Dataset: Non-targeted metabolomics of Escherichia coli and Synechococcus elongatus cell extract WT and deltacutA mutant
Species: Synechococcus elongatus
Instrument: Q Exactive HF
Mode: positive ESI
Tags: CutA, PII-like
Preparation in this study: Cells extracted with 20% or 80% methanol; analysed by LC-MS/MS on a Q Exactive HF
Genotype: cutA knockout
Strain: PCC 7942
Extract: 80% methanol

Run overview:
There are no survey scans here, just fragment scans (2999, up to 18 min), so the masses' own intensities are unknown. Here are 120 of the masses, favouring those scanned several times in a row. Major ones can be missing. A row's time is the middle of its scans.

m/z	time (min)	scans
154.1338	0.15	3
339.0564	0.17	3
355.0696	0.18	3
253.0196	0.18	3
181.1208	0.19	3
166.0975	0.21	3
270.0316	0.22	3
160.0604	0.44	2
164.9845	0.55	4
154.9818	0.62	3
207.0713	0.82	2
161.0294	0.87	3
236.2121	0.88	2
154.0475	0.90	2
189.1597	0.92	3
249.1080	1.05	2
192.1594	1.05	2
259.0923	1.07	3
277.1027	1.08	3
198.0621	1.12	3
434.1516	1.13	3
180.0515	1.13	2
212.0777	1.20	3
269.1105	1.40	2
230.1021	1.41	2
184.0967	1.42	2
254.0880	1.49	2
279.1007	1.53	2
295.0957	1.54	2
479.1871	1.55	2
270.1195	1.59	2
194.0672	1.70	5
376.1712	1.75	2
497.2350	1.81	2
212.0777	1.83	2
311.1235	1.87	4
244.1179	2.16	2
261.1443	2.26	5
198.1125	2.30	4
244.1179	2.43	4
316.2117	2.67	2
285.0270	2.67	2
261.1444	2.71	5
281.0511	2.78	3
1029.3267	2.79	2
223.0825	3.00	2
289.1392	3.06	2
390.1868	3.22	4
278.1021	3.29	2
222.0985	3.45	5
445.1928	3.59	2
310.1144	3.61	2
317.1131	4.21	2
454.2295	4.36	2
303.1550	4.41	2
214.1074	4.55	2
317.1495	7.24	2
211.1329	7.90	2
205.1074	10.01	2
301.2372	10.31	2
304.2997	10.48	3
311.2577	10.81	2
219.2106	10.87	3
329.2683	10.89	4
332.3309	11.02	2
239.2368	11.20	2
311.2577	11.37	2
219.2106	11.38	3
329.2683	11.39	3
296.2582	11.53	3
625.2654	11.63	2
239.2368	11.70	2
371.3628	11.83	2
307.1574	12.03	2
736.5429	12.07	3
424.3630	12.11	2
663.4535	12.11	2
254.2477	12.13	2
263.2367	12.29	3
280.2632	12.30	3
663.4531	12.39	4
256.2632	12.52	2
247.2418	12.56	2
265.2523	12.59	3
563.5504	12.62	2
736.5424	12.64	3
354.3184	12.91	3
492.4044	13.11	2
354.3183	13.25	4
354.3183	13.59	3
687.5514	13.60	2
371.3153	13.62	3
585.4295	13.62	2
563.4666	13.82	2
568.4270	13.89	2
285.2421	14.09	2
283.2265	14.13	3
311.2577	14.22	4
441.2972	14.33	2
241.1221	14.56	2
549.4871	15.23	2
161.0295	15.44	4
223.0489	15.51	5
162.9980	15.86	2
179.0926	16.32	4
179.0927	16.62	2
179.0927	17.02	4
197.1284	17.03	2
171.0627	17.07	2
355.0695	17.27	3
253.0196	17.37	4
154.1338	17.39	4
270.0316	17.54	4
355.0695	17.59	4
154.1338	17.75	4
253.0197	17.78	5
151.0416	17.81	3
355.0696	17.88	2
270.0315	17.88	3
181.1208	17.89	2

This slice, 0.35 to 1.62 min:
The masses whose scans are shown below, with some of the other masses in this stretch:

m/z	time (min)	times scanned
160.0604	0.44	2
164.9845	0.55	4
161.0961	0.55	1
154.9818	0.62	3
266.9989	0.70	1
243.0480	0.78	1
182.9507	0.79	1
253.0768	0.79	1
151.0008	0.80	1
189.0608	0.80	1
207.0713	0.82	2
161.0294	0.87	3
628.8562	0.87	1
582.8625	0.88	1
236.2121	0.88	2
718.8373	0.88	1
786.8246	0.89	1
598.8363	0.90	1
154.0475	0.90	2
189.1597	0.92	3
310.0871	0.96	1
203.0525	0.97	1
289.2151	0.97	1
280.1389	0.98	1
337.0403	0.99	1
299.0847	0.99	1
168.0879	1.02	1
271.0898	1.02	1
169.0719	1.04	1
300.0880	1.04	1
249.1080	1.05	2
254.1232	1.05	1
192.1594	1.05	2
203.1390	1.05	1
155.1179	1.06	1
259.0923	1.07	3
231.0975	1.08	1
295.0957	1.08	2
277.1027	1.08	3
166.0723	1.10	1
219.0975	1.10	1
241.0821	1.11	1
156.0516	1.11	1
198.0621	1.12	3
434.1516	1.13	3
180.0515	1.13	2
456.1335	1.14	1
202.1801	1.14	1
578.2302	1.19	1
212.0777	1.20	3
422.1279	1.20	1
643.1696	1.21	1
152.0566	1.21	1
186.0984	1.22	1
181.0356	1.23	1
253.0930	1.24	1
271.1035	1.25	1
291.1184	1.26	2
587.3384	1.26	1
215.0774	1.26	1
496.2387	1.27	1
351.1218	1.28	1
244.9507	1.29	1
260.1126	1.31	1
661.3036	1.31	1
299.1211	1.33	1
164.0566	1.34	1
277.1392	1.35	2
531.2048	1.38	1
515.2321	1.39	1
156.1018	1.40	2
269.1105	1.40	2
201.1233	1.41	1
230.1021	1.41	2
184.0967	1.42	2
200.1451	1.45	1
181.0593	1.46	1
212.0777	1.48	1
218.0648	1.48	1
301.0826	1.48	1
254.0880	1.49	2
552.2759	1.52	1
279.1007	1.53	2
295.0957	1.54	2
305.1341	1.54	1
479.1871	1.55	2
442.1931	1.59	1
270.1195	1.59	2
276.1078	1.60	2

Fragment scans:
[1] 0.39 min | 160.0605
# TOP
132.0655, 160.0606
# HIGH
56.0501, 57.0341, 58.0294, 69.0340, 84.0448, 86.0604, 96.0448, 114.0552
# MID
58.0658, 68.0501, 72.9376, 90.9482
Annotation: The ion is C6H10NO4+.
Peaks: 56.0501 = C3H6N+ loss of C3H4O4; 57.0341 = C3H5O+ loss of C3H5NO3; 58.0294 = C2H4NO+ loss of C4H6O3; 58.0658 = C3H8N+ loss of C3H2O4; 68.0501 = C4H6N+ loss of C2H4O4; 69.0340 = C4H5O+ loss of C2H5NO3; 84.0448 = C4H6NO+ loss of C2H4O3; 86.0604 = C4H8NO+ loss of C2H2O3; 96.0448 = C5H6NO+ loss of CH2O2 + H2O; 114.0552 = C5H8NO2+ loss of CH2O2; 132.0655 = C5H10NO3+ loss of CO; 160.0606 = C6H10NO4+ precursor
Structure candidates for C6H11NO5 [M+H-H2O]+, most likely first: 3-amino-4,5-dihydroxy-6-(hydroxymethyl)oxan-2-one, NC1C(=O)OC(CO)C(O)C1O (8%); 2-amino-2-[(3R,4S)-3,4-dihydroxyoxolan-2-yl]acetic acid, NC(C(=O)O)C1OCC(O)C1O (3%); other (89%)

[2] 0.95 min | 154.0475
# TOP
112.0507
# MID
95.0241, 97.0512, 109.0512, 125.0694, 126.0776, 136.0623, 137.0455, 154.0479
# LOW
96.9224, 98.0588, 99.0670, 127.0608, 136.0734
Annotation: Small ions: 112.0507 C4H6N3O+, 109.0512 C4H5N4+, 97.0512 C3H5N4+, 95.0241 C4H3N2O+. No confident formula. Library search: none.

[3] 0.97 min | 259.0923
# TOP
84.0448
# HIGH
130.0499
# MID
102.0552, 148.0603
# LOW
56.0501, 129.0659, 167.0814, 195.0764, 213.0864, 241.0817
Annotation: [M+H-H2O]+ of C10H16N2O7; a weak lead is Glu-glu, NC(CCC(=O)O)C(=O)NC(CCC(=O)O)C(=O)O or something close to it.
Peaks: 84.0448 = C4H6NO+ loss of C6H9NO5; 102.0552 = C4H8NO2+ loss of C6H7NO4; 130.0499 = C5H8NO3+ loss of C5H7NO3; 148.0603 = C5H10NO4+ loss of C5H5NO2; 241.0817 = C10H13N2O5+ loss of H2O

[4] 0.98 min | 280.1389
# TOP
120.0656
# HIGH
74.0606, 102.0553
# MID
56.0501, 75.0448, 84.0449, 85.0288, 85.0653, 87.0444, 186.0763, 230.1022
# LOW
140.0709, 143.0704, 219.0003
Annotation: C11H22NO7+; most likely C11H21NO7 as [M+H]+. No structure assigned.
Peaks: 56.0501 = C3H6N+; 74.0606 = C3H8NO+; 75.0448 = C3H7O2+; 84.0449 = C4H6NO+ loss of C7H16O6; 85.0288 = C4H5O2+ loss of C7H17NO5; 85.0653 = C5H9O+ loss of C6H13NO6; 87.0444 = C4H7O2+ loss of C7H15NO5; 102.0553 = C4H8NO2+ loss of C7H14O5; 120.0656 = C4H10NO3+ loss of C7H12O4; 140.0709 = C7H10NO2+; 143.0704 = C7H11O3+ loss of C4H11NO4; 186.0763 = C8H12NO4+; 230.1022 = C10H16NO5+

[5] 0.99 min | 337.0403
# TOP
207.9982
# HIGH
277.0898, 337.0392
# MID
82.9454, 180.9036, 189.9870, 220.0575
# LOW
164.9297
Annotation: The ion is C10H15KN2NaO7+. This ion alone may not settle the call.
Peaks: 207.9982 = C5H8KNNaO4+ loss of C5H7NO3; 220.0575 = C9H11NNaO4+ loss of CH4KNO3; 337.0392 = C10H15KN2NaO7+ precursor

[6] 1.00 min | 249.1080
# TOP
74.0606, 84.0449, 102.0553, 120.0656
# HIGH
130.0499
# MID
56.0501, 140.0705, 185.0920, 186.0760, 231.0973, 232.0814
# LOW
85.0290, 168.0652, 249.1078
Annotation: [M+H]+ of C9H16N2O6, probably gamma-glutamylthreonine, CC(O)C(NC(=O)CCC(N)C(=O)O)C(=O)O. Likely class: Carboxylic acids and derivatives.
Peaks: 56.0501 = C3H6N+ loss of C6H11NO6; 74.0606 = C3H8NO+ loss of C6H9NO5; 84.0449 = C4H6NO+ loss of C5H11NO5; 102.0553 = C4H8NO2+ from *CCC(N)C(=O)O; 120.0656 = C4H10NO3+ from *NC(C(=O)O)C(C)O; 130.0499 = C5H8NO3+ from *C(=O)CCC(N)C(=O)O; 140.0705 = C7H10NO2+ loss of C2H7NO4; 185.0920 = C8H13N2O3+ loss of CH2O2 + H2O; 186.0760 = C8H12NO4+ loss of CH5NO2; 231.0973 = C9H15N2O5+ loss of H2O; 232.0814 = C9H14NO6+ loss of NH3; 249.1078 = C9H17N2O6+ precursor
Structure candidates for C9H16N2O6 [M+H]+, most likely first: gamma-glutamylthreonine, CC(O)C(NC(=O)CCC(N)C(=O)O)C(=O)O (77%); other (23%)

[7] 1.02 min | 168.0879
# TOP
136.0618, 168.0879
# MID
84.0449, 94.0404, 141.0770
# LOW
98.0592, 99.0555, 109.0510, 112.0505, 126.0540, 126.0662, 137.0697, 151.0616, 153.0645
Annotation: C6H10N5O+; most likely C6H9N5O as [M+H]+. No structure assigned.
Peaks: 84.0449 = C4H6NO+ loss of C2H4N4; 94.0404 = C4H4N3+ loss of C2H6N2O; 136.0618 = C5H6N5+ loss of CH4O; 141.0770 = C5H9N4O+ loss of HCN; 168.0879 = C6H10N5O+ precursor
Structure candidates for C6H9N5O [M+H]+, most likely first: 6-methoxy-5,7-dihydro-4H-purin-2-amine, COC1=NC(N)=NC2N=CNC12 (23%); 4-methoxy-8-methylidene-1H-1,3,5,7-tetrazocin-2-amine, C=C1N=CN=C(OC)N=C(N)N1 (7%); 6-methoxy-1,4-dihydropyrrolo[2,3-d]imidazole-2,5-diamine, COc1c(N)[nH]c2nc(N)[nH]c12 (3%); other (67%)

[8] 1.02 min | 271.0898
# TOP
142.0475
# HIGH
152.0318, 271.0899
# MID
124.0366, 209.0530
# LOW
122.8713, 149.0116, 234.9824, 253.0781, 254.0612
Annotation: Comes out with scan 6, and the two masses fit one molecule, C9H16N2O6, as [M+H]+ there and [M+Na]+ here. So this ion is probably C9H16N2NaO6+.
Peaks: 124.0366 = C4H7NNaO2+ loss of C5H9NO4; 142.0475 = C4H9NNaO3+ loss of C5H7NO3; 152.0318 = C5H7NNaO3+ loss of C4H9NO3; 209.0530 = C7H10N2NaO4+ loss of C2H6O2; 271.0899 = C9H16N2NaO6+ precursor
Structure candidates for C9H16N2O6 [M+Na]+, most likely first: gamma-glutamylthreonine, CC(O)C(NC(=O)CCC(N)C(=O)O)C(=O)O (18%); Glu-Thr, CC(O)C(NC(=O)C(N)CCC(=O)O)C(=O)O (4%); other (78%)

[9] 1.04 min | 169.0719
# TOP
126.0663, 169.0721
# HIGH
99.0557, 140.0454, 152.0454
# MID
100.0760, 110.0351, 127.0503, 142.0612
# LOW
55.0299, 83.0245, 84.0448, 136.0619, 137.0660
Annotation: The ion is C6H9N4O2+.
Peaks: 84.0448 = C4H6NO+ loss of C2H3N3O; 99.0557 = C4H7N2O+ loss of C2H2N2O; 110.0351 = C4H4N3O+ loss of C2H5NO; 126.0663 = C5H8N3O+ loss of HNCO; 127.0503 = C5H7N2O2+ loss of CH2N2; 140.0454 = C5H6N3O2+ loss of CH3N; 142.0612 = C5H8N3O2+ loss of HCN; 152.0454 = C6H6N3O2+ loss of NH3; 169.0721 = C6H9N4O2+ precursor

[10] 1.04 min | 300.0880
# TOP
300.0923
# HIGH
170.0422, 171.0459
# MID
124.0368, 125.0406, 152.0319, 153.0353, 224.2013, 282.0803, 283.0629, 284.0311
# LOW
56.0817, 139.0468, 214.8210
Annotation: The ion is C10H16N2NaO7+. What was isolated is the M+1 isotope of that ion.

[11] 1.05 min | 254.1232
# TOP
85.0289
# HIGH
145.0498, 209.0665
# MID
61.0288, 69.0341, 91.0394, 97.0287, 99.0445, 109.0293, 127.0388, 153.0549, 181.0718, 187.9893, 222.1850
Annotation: C9H20NO7+; most likely C9H16O7 as [M+NH4]+. No structure assigned. Likely class: Organooxygen compounds.
Peaks: 61.0288 = C2H5O2+ loss of C7H15NO5; 69.0341 = C4H5O+; 85.0289 = C4H5O2+; 91.0394 = C3H7O3+ loss of C6H13NO4; 97.0287 = C5H5O2+; 99.0445 = C5H7O2+; 109.0293 = C6H5O2+; 127.0388 = C6H7O3+; 145.0498 = C6H9O4+; 153.0549 = C8H9O3+; 181.0718 = C6H13O6+ loss of C3H7NO; 209.0665 = C7H13O7+ loss of C2H7N
Structure candidates for C9H16O7 [M+NH4]+, most likely first: 2-(hydroxymethyl)-6-(oxiran-2-ylmethoxy)oxane-3,4,5-triol, OCC1OC(OCC2CO2)C(O)C(O)C1O (8%); CC(=O)COC1OC(CO)C(O)C(O)C1O (6%); OCC1OC(OC2COC2)C(O)C(O)C1O (in silico) (4%); other (82%)

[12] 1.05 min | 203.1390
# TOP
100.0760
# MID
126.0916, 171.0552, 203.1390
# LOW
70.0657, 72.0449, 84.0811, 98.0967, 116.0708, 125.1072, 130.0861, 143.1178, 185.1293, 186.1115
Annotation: The ion is C9H19N2O3+. Likely class: Carboxylic acids and derivatives.
Peaks: 72.0449 = C3H6NO+ loss of C6H13NO2; 100.0760 = C5H10NO+ loss of C4H9NO2; 116.0708 = C5H10NO2+ loss of C4H9NO; 126.0916 = C7H12NO+ loss of C2H7NO2; 143.1178 = C7H15N2O+ loss of C2H4O2; 203.1390 = C9H19N2O3+ precursor

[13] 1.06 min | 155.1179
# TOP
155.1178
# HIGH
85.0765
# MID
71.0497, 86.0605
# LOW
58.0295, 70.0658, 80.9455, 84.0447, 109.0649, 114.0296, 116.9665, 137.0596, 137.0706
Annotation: The ion is C8H15N2O+.
Peaks: 70.0658 = C4H8N+ loss of C4H7NO; 71.0497 = C4H7O+ loss of C4H8N2; 84.0447 = C4H6NO+ loss of C4H9N; 85.0765 = C4H9N2+ loss of C4H6O; 86.0605 = C4H8NO+ loss of C4H7N; 155.1178 = C8H15N2O+ precursor
Structure candidates for C8H14N2O [M+H]+, most likely first: CCCC(=O)NC(=N)C1CC1 (in silico) (12%); N-(3-cyanopropyl)butanamide, CCCC(=O)NCCCC#N (7%); CC(C)C(=O)NC(=N)C1CC1 (in silico) (3%); other (78%)

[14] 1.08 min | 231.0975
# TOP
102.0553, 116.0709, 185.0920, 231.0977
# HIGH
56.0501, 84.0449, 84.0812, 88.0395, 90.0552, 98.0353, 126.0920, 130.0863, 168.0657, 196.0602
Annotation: The ion is C9H15N2O5+. Likely class: Carboxylic acids and derivatives.
Peaks: 56.0501 = C3H6N+ loss of C6H9NO5; 84.0449 = C4H6NO+ loss of C5H9NO4; 84.0812 = C5H10N+ loss of C4H5NO5; 88.0395 = C3H6NO2+ loss of C6H9NO3; 90.0552 = C3H8NO2+ loss of C6H7NO3; 102.0553 = C4H8NO2+ loss of C5H7NO3; 116.0709 = C5H10NO2+ loss of C4H5NO3; 126.0920 = C7H12NO+ loss of C2H3NO4; 130.0863 = C6H12NO2+ loss of C3H3NO3; 168.0657 = C8H10NO3+ loss of CH5NO2; 185.0920 = C8H13N2O3+ loss of CH2O2; 196.0602 = C9H10NO4+ loss of H2O + NH3; 231.0977 = C9H15N2O5+ precursor

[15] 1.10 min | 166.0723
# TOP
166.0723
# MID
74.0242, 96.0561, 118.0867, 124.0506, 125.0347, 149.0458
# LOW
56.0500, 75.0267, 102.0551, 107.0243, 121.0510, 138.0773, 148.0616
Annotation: C6H8N5O+; most likely C6H7N5O as [M+H]+. No structure assigned.
Peaks: 56.0500 = C3H6N+ loss of C3H2N4O; 96.0561 = C4H6N3+ loss of C2H2N2O; 107.0243 = C5H3N2O+ loss of CH5N3; 121.0510 = C5H5N4+ loss of CH3NO; 124.0506 = C5H6N3O+ loss of CH2N2; 138.0773 = C5H8N5+ loss of CO; 148.0616 = C6H6N5+ loss of H2O; 149.0458 = C6H5N4O+ loss of NH3; 166.0723 = C6H8N5O+ precursor

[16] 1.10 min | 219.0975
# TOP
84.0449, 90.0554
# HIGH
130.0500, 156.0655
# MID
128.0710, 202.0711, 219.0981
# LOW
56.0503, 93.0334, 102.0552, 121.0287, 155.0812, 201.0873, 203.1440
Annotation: C8H15N2O5+; most likely C8H14N2O5 as [M+H]+. No structure assigned. Likely class: Carboxylic acids and derivatives.
Peaks: 84.0449 = C4H6NO+ loss of C4H9NO4; 90.0554 = C3H8NO2+ loss of C5H7NO3; 102.0552 = C4H8NO2+ loss of C4H7NO3; 128.0710 = C6H10NO2+ loss of C2H5NO3; 130.0500 = C5H8NO3+ loss of C3H7NO2; 156.0655 = C7H10NO3+ loss of CH5NO2; 201.0873 = C8H13N2O4+ loss of H2O; 202.0711 = C8H12NO5+ loss of NH3; 219.0981 = C8H15N2O5+ precursor
Structure candidates for C8H14N2O5 [M+H]+, most likely first: CC(NC(=O)CCC(N)C(=O)O)C(=O)O (33%); other (67%)

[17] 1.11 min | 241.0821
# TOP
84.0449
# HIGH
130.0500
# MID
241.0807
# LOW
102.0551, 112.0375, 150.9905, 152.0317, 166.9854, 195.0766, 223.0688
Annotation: Appears at about the same time as scan 3, and the two masses fit one molecule, C10H16N2O7, as [M+H-H2O]+ there and [M+H-2H2O]+ here. So this ion is probably C10H13N2O5+.
Peaks: 84.0449 = C4H6NO+ loss of C6H7NO4; 130.0500 = C5H8NO3+ loss of C5H5NO2; 241.0807 = C10H13N2O5+ precursor

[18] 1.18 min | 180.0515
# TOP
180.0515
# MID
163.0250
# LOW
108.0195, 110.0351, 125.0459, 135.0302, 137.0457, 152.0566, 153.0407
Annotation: C6H5N5O2, seen as [M+H]+. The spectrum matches Xanthopterin, N=c1nc(O)c2[nH]c(=O)cnc2[nH]1 (MSI level 2).
Peaks: 108.0195 = C4H2N3O+ loss of C2H4N2O; 110.0351 = C4H4N3O+ loss of C2H2N2O; 125.0459 = C4H5N4O+ loss of C2HNO; 135.0302 = C5H3N4O+ loss of CH3NO; 152.0566 = C5H6N5O+ loss of CO; 153.0407 = C5H5N4O2+ loss of HCN; 180.0515 = C6H6N5O2+ precursor

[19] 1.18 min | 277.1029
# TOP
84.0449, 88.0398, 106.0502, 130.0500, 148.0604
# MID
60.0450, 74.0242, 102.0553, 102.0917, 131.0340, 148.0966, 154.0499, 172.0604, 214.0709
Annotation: This mass peaks at the same time as that of scan 3, and together they fit one molecule, C10H16N2O7, as [M+H-H2O]+ there and [M+H]+ here. The ion is then C10H17N2O7+.
Peaks: 60.0450 = C2H6NO+; 74.0242 = C2H4NO2+; 84.0449 = C4H6NO+ loss of C6H11NO6; 88.0398 = C3H6NO2+ loss of C7H11NO5; 102.0553 = C4H8NO2+ loss of C6H9NO5; 102.0917 = C5H12NO+ loss of C5H5NO6; 106.0502 = C3H8NO3+ loss of C7H9NO4; 130.0500 = C5H8NO3+ loss of C5H9NO4; 131.0340 = C5H7O4+ loss of C5H10N2O3; 148.0604 = C5H10NO4+ loss of C5H7NO3; 148.0966 = C6H14NO3+ loss of C4H3NO4; 154.0499 = C7H8NO3+ loss of C3H9NO4; 172.0604 = C7H10NO4+ loss of C3H7NO3; 214.0709 = C9H12NO5+ loss of CH5NO2
Structure candidates for C10H16N2O7 [M+H]+, most likely first: CC(=O)OCC(NC(=O)CCC(N)C(=O)O)C(=O)O (in silico) (17%); other (83%)

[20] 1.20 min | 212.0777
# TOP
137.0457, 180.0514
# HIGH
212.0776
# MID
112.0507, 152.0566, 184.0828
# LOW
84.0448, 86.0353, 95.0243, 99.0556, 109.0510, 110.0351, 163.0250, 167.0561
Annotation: C7H10N5O3+; most likely C7H9N5O3 as [M+H]+. No structure assigned. A better scan would help confirm this.
Peaks: 112.0507 = C4H6N3O+ loss of C3H4N2O2; 137.0457 = C5H5N4O+ loss of C2H5NO2; 152.0566 = C5H6N5O+ loss of C2H4O2; 180.0514 = C6H6N5O2+ loss of CH4O; 184.0828 = C6H10N5O2+ loss of CO; 212.0776 = C7H10N5O3+ precursor

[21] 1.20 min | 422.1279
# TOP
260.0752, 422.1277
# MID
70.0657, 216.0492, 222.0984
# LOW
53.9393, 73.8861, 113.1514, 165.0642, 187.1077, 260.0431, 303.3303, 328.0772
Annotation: C15H21N5NaO8+; most likely C15H21N5O8 as [M+Na]+. No structure assigned. This ion alone may not settle the call.
Peaks: 70.0657 = C4H8N+; 187.1077 = C8H15N2O3+; 422.1277 = C15H21N5NaO8+ precursor

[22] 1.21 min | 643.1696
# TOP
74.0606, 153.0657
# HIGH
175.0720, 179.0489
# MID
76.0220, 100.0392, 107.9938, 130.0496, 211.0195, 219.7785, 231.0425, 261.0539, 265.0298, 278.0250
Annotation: Small ions: 100.0392 C4H6NO2+, 74.0606 C3H8NO+. No confident formula. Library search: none.

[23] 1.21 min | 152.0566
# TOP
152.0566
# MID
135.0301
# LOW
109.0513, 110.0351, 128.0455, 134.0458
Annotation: The ion is C5H6N5O+. Likely class: Imidazopyrimidines.
Peaks: 109.0513 = C4H5N4+ loss of HNCO; 110.0351 = C4H4N3O+ loss of CH2N2; 134.0458 = C5H4N5+ loss of H2O; 135.0301 = C5H3N4O+ loss of NH3; 152.0566 = C5H6N5O+ precursor

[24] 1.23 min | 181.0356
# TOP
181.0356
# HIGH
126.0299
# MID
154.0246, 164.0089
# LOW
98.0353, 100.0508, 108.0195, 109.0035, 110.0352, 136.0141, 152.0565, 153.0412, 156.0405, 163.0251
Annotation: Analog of Xanthopterin (N=c1nc(O)c2[nH]c(=O)cnc2[nH]1); mass difference +0.9840, +O -HN. That gives C6H4N4O3 ([M+H]+). The formula is firmer than the structure.
Peaks: 98.0353 = C3H4N3O+ loss of C3HNO2; 108.0195 = C4H2N3O+ loss of C2H3NO2; 109.0035 = C4HN2O2+ loss of C2H4N2O; 110.0352 = C4H4N3O+ loss of C2HNO2; 126.0299 = C4H4N3O2+ loss of C2HNO; 153.0412 = C5H5N4O2+ loss of CO; 154.0246 = C5H4N3O3+ loss of HCN; 181.0356 = C6H5N4O3+ precursor

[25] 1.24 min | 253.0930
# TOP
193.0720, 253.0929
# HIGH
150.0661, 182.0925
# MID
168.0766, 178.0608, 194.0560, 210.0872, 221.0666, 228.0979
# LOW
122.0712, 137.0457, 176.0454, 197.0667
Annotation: C10H13N4O4+; most likely C10H12N4O4 as [M+H]+. No structure assigned.
Peaks: 122.0712 = C6H8N3+ loss of C4H5NO4; 137.0457 = C5H5N4O+ loss of C5H8O3; 150.0661 = C7H8N3O+ loss of C3H5NO3; 168.0766 = C7H10N3O2+ loss of C3H3NO2; 178.0608 = C8H8N3O2+ loss of C2H5NO2; 182.0925 = C8H12N3O2+ loss of C2HNO2; 193.0720 = C8H9N4O2+ loss of C2H4O2; 194.0560 = C8H8N3O3+ loss of C2H5NO; 210.0872 = C9H12N3O3+ loss of HNCO; 221.0666 = C9H9N4O3+ loss of CH4O; 253.0929 = C10H13N4O4+ precursor

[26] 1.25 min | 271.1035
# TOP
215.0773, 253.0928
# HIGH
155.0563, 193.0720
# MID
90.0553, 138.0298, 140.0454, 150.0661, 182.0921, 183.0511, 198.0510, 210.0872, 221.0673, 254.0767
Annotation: C10H15N4O5+; most likely C10H14N4O5 as [M+H]+. No structure assigned.
Peaks: 90.0553 = C3H8NO2+ loss of C7H7N3O3; 138.0298 = C5H4N3O2+ loss of C5H11NO3; 140.0454 = C5H6N3O2+ loss of C5H9NO3; 150.0661 = C7H8N3O+ loss of C3H7NO4; 155.0563 = C5H7N4O2+ loss of C5H8O3; 182.0921 = C8H12N3O2+ loss of C2H3NO3; 183.0511 = C6H7N4O3+ loss of C4H8O2; 193.0720 = C8H9N4O2+ loss of C2H6O3; 198.0510 = C7H8N3O4+ loss of C3H7NO; 210.0872 = C9H12N3O3+ loss of CH3NO2; 215.0773 = C7H11N4O4+ loss of C3H4O; 221.0673 = C9H9N4O3+; 253.0928 = C10H13N4O4+ loss of H2O; 254.0767 = C10H12N3O5+ loss of NH3

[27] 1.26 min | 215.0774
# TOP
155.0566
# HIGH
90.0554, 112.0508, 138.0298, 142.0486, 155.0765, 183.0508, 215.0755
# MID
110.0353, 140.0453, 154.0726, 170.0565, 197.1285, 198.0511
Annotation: C7H11N4O4+; most likely C7H10N4O4 as [M+H]+. No structure assigned.
Peaks: 90.0554 = C3H8NO2+ loss of C4H3N3O2; 110.0353 = C4H4N3O+ loss of C3H7NO3; 112.0508 = C4H6N3O+ loss of C3H5NO3; 138.0298 = C5H4N3O2+ loss of C2H7NO2; 140.0453 = C5H6N3O2+ loss of C2H5NO2; 142.0486 = C4H6N4O2+•; 155.0566 = C5H7N4O2+ loss of C2H4O2; 170.0565 = C6H8N3O3+ loss of CH3NO; 183.0508 = C6H7N4O3+ loss of CH4O; 198.0511 = C7H8N3O4+ loss of NH3; 215.0755 = C7H11N4O4+ precursor
Structure candidates for C7H10N4O4 [M+H]+, most likely first: COC(=O)CNc1[nH]c(=O)[nH]c(=O)c1N (in silico) (7%); COCC(=O)Nc1c(O)nc(N)[nH]c1=O (5%); other (88%)

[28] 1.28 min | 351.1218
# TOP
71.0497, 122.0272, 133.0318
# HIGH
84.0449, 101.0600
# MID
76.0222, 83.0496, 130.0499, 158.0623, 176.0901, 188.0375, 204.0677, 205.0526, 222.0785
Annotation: C13H23N2O7S+; most likely C13H22N2O7S as [M+H]+. No structure assigned. Likely class: Carboxylic acids and derivatives.
Peaks: 71.0497 = C4H7O+; 76.0222 = C2H6NS+; 83.0496 = C5H7O+; 84.0449 = C4H6NO+; 101.0600 = C5H9O2+; 122.0272 = C3H8NO2S+; 130.0499 = C5H8NO3+; 133.0318 = C5H9O2S+; 188.0375 = C7H10NO3S+ loss of C6H13NO4; 205.0526 = C8H13O4S+ loss of C5H10N2O3

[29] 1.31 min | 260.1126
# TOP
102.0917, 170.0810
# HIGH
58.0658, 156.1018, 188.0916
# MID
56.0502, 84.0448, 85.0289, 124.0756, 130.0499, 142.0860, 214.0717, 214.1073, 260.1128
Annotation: The ion is C11H18NO6+. Likely class: Carboxylic acids and derivatives.
Peaks: 56.0502 = C3H6N+; 58.0658 = C3H8N+; 84.0448 = C4H6NO+ loss of C7H12O5; 85.0289 = C4H5O2+ loss of C7H13NO4; 102.0917 = C5H12NO+ loss of C6H6O5; 124.0756 = C7H10NO+ loss of C4H8O5; 130.0499 = C5H8NO3+ loss of C6H10O3; 142.0860 = C7H12NO2+ loss of C4H6O4; 156.1018 = C8H14NO2+ loss of C3H4O4; 170.0810 = C8H12NO3+ loss of C3H6O3; 188.0916 = C8H14NO4+ loss of C3H4O2; 214.0717 = C9H12NO5+ loss of C2H6O; 214.1073 = C10H16NO4+ loss of CH2O2; 260.1128 = C11H18NO6+ precursor

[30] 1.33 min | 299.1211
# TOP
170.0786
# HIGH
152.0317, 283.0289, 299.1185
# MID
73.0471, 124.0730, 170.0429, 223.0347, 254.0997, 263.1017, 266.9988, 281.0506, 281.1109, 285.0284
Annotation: C11H20N2NaO6+; most likely C11H20N2O6 as [M+Na]+. No structure assigned. Likely class: Carboxylic acids and derivatives.
Peaks: 124.0730 = C5H11NNaO+ loss of C6H9NO5; 152.0317 = C5H7NNaO3+ loss of C6H13NO3; 170.0429 = C5H9NNaO4+ loss of C6H11NO2; 170.0786 = C6H13NNaO3+ loss of C5H7NO3; 254.0997 = C10H17NNaO5+ loss of CH3NO; 281.1109 = C11H18N2NaO5+ loss of H2O; 299.1185 = C11H20N2NaO6+ precursor

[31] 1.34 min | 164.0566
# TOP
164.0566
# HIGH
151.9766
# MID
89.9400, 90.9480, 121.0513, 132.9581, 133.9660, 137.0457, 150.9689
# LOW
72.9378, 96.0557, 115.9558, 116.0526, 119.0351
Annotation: The ion is C6H6N5O+. This ion alone may not settle the call.

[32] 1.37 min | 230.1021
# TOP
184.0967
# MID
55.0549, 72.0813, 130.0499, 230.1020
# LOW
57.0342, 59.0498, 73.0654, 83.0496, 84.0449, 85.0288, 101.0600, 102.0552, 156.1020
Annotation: The ion is C10H16NO5+.
Peaks: 55.0549 = C4H7+ loss of C6H9NO5; 72.0813 = C4H10N+ loss of C6H6O5; 130.0499 = C5H8NO3+ loss of C5H8O2; 184.0967 = C9H14NO3+ loss of CH2O2; 230.1020 = C10H16NO5+ precursor

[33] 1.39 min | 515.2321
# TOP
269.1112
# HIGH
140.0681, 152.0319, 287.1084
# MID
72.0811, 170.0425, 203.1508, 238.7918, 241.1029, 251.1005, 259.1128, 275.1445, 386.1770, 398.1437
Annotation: Tentatively gamma-glutamylvaline, CC(C)C(NC(=O)CCC(N)C(=O)O)C(=O)O (C10H18N2O5, [2M+Na]+). Likely class: Carboxylic acids and derivatives. This ion alone may not settle the call.
Peaks: 72.0811 = C4H10N+; 140.0681 = C5H11NNaO2+; 152.0319 = C5H7NNaO3+; 170.0425 = C5H9NNaO4+; 203.1508 = C8H19N4O2+; 241.1029 = C7H17N2O7+; 251.1005 = C10H16N2NaO4+; 269.1112 = C10H18N2NaO5+; 287.1084 = C8H19N2O9+; 386.1770 = C13H28N3O10+ loss of C7H8NNa; 398.1437 = C16H25NNaO9+ loss of C4H11N3O

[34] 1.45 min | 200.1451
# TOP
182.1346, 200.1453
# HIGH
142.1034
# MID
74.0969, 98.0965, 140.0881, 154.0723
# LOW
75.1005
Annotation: Neutral losses: H2O to 182.1346. Small ions: 98.0965 C6H12N+. No confident formula. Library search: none.

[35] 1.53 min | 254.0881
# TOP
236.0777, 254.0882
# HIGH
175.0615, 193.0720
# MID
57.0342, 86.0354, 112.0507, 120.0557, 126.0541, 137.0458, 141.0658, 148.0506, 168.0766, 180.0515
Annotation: C9H12N5O4+; most likely C9H11N5O4 as [M+H]+. No structure assigned.
Peaks: 57.0342 = C3H5O+ loss of C6H7N5O3; 112.0507 = C4H6N3O+ loss of C5H6N2O3; 120.0557 = C6H6N3+ loss of C3H6N2O4; 126.0541 = C4H6N4O+•; 137.0458 = C5H5N4O+ loss of C4H7NO3; 141.0658 = C6H9N2O2+ loss of C3H3N3O2; 148.0506 = C7H6N3O+ loss of C2H6N2O3; 168.0766 = C7H10N3O2+ loss of C2H2N2O2; 175.0615 = C8H7N4O+ loss of CH5NO3; 180.0515 = C6H6N5O2+ loss of C3H6O2; 193.0720 = C8H9N4O2+ loss of CH3NO2; 236.0777 = C9H10N5O3+ loss of H2O; 254.0882 = C9H12N5O4+ precursor
Structure candidates for C9H11N5O4 [M+H]+, most likely first: CCC(=O)C1=Nc2c([nH]c(N)nc2=O)N(O)C1O (in silico) (7%); CC(O)C(O)C1=NC2=NC(=N)NC(=O)C2NC1=O (4%); CC(O)C(=O)C1=Nc2c([nH]c(N)nc2=O)NC1O (in silico) (4%); other (85%)

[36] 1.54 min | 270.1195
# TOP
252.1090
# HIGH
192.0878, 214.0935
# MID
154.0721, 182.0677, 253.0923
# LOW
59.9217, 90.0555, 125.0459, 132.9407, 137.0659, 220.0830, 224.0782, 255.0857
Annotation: C10H16N5O4+; most likely C10H15N5O4 as [M+H]+. No structure assigned.
Peaks: 154.0721 = C5H8N5O+ loss of C5H8O3; 182.0677 = C6H8N5O2+ loss of C4H8O2; 192.0878 = C8H10N5O+ loss of C2H6O3; 214.0935 = C7H12N5O3+ loss of C3H4O; 252.1090 = C10H14N5O3+ loss of H2O

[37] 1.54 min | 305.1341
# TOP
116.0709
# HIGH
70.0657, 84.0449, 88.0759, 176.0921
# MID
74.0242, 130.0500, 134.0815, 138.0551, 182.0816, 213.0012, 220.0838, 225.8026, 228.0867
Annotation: C12H21N2O7+; most likely C12H20N2O7 as [M+H]+. No structure assigned. Likely class: Carboxylic acids and derivatives.
Peaks: 70.0657 = C4H8N+; 74.0242 = C2H4NO2+; 84.0449 = C4H6NO+; 88.0759 = C4H10NO+; 116.0709 = C5H10NO2+ loss of C7H11NO5; 130.0500 = C5H8NO3+ loss of C7H13NO4; 134.0815 = C5H12NO3+ loss of C7H9NO4; 138.0551 = C7H8NO2+ loss of C5H13NO5; 176.0921 = C7H14NO4+ loss of C5H7NO3; 182.0816 = C9H12NO3+ loss of C3H9NO4; 220.0838 = C11H12N2O3+•; 228.0867 = C10H14NO5+ loss of C2H7NO2

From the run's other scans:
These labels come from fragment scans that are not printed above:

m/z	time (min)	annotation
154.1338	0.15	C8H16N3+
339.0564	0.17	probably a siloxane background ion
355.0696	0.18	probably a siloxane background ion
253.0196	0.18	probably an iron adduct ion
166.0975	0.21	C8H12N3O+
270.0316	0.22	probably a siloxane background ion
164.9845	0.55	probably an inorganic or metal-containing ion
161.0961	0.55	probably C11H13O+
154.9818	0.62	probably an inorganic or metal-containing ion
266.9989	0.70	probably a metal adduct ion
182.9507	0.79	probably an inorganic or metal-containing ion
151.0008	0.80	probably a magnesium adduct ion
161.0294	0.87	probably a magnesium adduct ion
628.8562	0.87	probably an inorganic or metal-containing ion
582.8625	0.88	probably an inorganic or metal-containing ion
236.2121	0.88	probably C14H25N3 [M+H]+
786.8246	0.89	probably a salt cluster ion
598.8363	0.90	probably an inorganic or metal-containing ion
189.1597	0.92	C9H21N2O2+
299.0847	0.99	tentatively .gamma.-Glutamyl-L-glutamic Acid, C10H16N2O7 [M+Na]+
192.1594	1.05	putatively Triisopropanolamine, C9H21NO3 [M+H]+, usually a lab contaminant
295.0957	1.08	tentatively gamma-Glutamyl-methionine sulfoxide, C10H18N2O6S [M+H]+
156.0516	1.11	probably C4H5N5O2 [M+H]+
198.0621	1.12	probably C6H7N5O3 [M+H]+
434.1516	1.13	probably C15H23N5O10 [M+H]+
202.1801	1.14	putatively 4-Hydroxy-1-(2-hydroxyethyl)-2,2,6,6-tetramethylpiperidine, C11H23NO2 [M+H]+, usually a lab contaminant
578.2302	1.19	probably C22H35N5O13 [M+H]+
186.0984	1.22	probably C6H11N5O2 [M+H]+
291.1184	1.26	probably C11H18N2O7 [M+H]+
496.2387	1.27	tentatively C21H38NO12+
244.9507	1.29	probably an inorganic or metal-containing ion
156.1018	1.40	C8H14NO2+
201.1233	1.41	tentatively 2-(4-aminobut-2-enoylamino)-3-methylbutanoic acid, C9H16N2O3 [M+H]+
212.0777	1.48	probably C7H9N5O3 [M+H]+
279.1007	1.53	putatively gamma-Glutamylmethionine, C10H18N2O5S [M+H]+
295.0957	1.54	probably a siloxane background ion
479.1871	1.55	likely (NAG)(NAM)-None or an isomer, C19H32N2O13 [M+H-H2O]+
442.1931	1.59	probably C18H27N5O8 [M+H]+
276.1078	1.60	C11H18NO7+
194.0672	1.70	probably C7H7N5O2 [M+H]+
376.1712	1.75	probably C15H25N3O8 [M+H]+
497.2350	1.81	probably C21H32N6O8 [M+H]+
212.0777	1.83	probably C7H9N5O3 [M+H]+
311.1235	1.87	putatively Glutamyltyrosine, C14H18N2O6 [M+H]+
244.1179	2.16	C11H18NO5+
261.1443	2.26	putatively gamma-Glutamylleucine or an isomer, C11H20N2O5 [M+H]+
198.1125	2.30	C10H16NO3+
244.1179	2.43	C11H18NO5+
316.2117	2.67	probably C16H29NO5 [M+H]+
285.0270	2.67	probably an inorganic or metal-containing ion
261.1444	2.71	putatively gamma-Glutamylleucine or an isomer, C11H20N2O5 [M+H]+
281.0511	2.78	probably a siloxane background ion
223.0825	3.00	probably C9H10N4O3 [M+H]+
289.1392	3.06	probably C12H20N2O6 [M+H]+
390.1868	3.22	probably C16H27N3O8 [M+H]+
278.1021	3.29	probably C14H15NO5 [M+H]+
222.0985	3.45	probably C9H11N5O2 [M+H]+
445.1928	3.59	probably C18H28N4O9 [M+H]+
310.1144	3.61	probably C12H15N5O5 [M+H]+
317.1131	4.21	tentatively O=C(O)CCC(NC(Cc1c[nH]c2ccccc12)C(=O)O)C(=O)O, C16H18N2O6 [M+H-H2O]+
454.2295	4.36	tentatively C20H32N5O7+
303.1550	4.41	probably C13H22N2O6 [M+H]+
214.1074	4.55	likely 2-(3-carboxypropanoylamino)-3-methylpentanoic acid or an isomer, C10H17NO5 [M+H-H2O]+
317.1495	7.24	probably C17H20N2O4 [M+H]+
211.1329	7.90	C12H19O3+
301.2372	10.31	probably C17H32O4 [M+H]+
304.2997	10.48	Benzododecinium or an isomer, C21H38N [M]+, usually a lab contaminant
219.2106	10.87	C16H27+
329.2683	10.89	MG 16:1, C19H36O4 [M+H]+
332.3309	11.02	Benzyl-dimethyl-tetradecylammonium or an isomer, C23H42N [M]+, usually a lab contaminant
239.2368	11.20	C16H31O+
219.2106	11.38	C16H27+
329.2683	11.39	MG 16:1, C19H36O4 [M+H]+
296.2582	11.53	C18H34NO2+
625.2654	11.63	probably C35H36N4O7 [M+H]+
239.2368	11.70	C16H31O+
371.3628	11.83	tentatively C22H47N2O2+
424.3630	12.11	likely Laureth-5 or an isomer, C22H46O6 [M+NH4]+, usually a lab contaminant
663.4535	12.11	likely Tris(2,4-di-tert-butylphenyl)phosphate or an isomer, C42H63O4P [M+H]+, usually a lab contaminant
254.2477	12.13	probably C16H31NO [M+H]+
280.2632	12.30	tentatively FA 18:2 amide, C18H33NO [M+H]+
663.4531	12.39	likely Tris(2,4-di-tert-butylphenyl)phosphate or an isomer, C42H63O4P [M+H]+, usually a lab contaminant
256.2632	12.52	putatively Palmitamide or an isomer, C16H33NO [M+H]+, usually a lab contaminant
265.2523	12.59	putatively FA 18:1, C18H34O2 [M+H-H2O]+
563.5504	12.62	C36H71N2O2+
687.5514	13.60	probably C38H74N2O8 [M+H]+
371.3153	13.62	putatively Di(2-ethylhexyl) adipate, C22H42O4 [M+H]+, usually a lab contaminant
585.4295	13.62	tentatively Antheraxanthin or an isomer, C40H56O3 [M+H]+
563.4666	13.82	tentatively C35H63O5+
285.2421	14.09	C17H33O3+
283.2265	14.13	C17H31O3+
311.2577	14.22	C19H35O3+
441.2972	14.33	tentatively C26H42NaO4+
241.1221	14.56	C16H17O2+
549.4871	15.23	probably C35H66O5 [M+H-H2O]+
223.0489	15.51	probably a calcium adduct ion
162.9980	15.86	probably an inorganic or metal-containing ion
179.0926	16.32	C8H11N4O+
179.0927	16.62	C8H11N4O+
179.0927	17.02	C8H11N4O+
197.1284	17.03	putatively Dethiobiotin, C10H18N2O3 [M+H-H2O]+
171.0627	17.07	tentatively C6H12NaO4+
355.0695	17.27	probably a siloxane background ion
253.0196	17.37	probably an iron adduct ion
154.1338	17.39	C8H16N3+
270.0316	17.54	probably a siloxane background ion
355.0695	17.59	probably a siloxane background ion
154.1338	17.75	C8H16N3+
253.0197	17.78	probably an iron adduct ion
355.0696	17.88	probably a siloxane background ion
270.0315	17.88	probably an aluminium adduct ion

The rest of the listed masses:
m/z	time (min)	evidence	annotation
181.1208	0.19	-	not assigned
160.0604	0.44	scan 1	C6H10NO4+
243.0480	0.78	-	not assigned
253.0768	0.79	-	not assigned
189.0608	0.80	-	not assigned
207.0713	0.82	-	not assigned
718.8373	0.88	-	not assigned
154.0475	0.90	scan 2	not assigned
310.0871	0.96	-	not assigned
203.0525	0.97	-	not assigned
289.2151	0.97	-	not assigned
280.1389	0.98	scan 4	probably C11H21NO7 [M+H]+
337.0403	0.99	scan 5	probably C10H15KN2NaO7+
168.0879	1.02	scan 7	probably C6H9N5O [M+H]+
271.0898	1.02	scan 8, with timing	probably [M+Na]+ of the molecule that gives 249.1080 (likely gamma-glutamylthreonine)
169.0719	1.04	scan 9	C6H9N4O2+
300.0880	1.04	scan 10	perhaps an isotope peak of C10H16N2NaO7+
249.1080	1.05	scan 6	likely gamma-glutamylthreonine, C9H16N2O6 [M+H]+
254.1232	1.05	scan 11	probably C9H16O7 [M+NH4]+
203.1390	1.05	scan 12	C9H19N2O3+
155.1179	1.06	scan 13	C8H15N2O+
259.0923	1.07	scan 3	tentatively Glu-glu or an isomer, C10H16N2O7 [M+H-H2O]+
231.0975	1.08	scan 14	C9H15N2O5+
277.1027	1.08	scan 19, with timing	probably [M+H]+ of the molecule that gives 259.0923 (tentatively Glu-glu or an isomer)
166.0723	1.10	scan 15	probably C6H7N5O [M+H]+
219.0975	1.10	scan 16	probably C8H14N2O5 [M+H]+
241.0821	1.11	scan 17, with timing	probably [M+H-2H2O]+ of the molecule that gives 259.0923 (tentatively Glu-glu or an isomer)
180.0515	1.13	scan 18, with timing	putatively Xanthopterin, C6H5N5O2 [M+H]+, though it may just be [M+H-H2O]+ of the molecule that gives 198.0621 (C6H7N5O3)
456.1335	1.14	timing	probably [M+Na]+ of the molecule that gives 434.1516 (C15H23N5O10)
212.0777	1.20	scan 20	probably C7H9N5O3 [M+H]+
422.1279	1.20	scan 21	probably C15H21N5O8 [M+Na]+
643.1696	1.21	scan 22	not assigned
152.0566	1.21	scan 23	C5H6N5O+
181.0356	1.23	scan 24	probably C6H4N4O3 [M+H]+
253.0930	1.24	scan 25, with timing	probably [M+H-H2O]+ of the molecule that gives 271.1035 (C10H14N4O5)
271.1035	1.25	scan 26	probably C10H14N4O5 [M+H]+
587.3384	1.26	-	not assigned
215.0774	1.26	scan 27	probably C7H10N4O4 [M+H]+
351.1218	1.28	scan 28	probably C13H22N2O7S [M+H]+
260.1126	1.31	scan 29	C11H18NO6+
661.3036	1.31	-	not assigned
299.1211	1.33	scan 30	probably C11H20N2O6 [M+Na]+
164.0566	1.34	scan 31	probably C6H6N5O+
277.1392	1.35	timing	probably [M+H]+ of the molecule that gives 299.1211 (C11H20N2O6)
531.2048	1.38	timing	probably [2M+K]+ of the molecule that gives 515.2321 (tentatively gamma-glutamylvaline)
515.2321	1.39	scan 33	tentatively gamma-glutamylvaline, C10H18N2O5 [2M+Na]+
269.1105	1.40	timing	probably [M+Na]+ of the molecule that gives 515.2321 (tentatively gamma-glutamylvaline)
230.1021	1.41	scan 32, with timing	probably [M+H-NH3]+ of the molecule that gives 515.2321 (tentatively gamma-glutamylvaline)
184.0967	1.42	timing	probably [M+H-NH3]+ of the molecule that gives 201.1233 (C9H16N2O3)
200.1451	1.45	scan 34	not assigned
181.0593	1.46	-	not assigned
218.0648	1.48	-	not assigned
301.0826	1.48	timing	probably [M+Na]+ of the molecule that gives 279.1007 (putatively gamma-Glutamylmethionine)
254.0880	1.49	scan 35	probably C9H11N5O4 [M+H]+
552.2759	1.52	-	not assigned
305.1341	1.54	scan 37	probably C12H20N2O7 [M+H]+
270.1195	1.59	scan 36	probably C10H15N5O4 [M+H]+
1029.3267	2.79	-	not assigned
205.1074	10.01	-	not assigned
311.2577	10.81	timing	probably [M+H-H2O]+ of the molecule that gives 329.2683 (MG 16:1)
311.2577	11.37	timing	probably [M+H-H2O]+ of the molecule that gives 329.2683 (MG 16:1)
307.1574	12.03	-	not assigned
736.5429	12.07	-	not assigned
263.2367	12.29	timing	probably [M+H-NH3]+ of the molecule that gives 280.2632 (tentatively FA 18:2 amide)
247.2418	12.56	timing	probably [M+H-2H2O]+ of the molecule that gives 265.2523 (putatively FA 18:1)
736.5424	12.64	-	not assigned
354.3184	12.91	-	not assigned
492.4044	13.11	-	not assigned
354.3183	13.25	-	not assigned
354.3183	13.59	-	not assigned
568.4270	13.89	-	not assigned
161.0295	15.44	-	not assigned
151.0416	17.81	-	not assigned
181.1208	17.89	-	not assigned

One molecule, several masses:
- At 1.05 min, 2 masses probably come from one molecule, likely gamma-glutamylthreonine (C9H16N2O6): 249.1080 [M+H]+ and 271.0898 [M+Na]+.
- At 1.07 min, 3 masses probably come from one molecule, tentatively Glu-glu or an isomer (C10H16N2O7): 259.0923 [M+H-H2O]+, 277.1027 [M+H]+ and 241.0821 [M+H-2H2O]+.
- At 1.13 min, 2 masses probably come from one molecule, C15H23N5O10: 434.1516 [M+H]+ and 456.1335 [M+Na]+.
- At 1.25 min, 2 masses probably come from one molecule, C10H14N4O5: 271.1035 [M+H]+ and 253.0930 [M+H-H2O]+.
- At 1.33 min, 2 masses probably come from one molecule, C11H20N2O6: 299.1211 [M+Na]+ and 277.1392 [M+H]+.
- At 1.39 min, 4 masses probably come from one molecule, tentatively gamma-glutamylvaline (C10H18N2O5): 515.2321 [2M+Na]+, 269.1105 [M+Na]+, 531.2048 [2M+K]+ and 230.1021 [M+H-NH3]+.
- At 1.41 min, 2 masses probably come from one molecule, tentatively 2-(4-aminobut-2-enoylamino)-3-methylbutanoic acid (C9H16N2O3): 201.1233 [M+H]+ and 184.0967 [M+H-NH3]+.
- At 1.53 min, 2 masses probably come from one molecule, putatively gamma-Glutamylmethionine (C10H18N2O5S): 279.1007 [M+H]+ and 301.0826 [M+Na]+.
- At 10.89 min, 2 masses probably come from one molecule, MG 16:1 (C19H36O4): 329.2683 [M+H]+ and 311.2577 [M+H-H2O]+.
- At 11.39 min, 2 masses probably come from one molecule, MG 16:1 (C19H36O4): 329.2683 [M+H]+ and 311.2577 [M+H-H2O]+.
- At 12.30 min, 2 masses probably come from one molecule, tentatively FA 18:2 amide (C18H33NO): 280.2632 [M+H]+ and 263.2367 [M+H-NH3]+.
- At 12.59 min, 2 masses probably come from one molecule, putatively FA 18:1 (C18H34O2): 265.2523 [M+H-H2O]+ and 247.2418 [M+H-2H2O]+.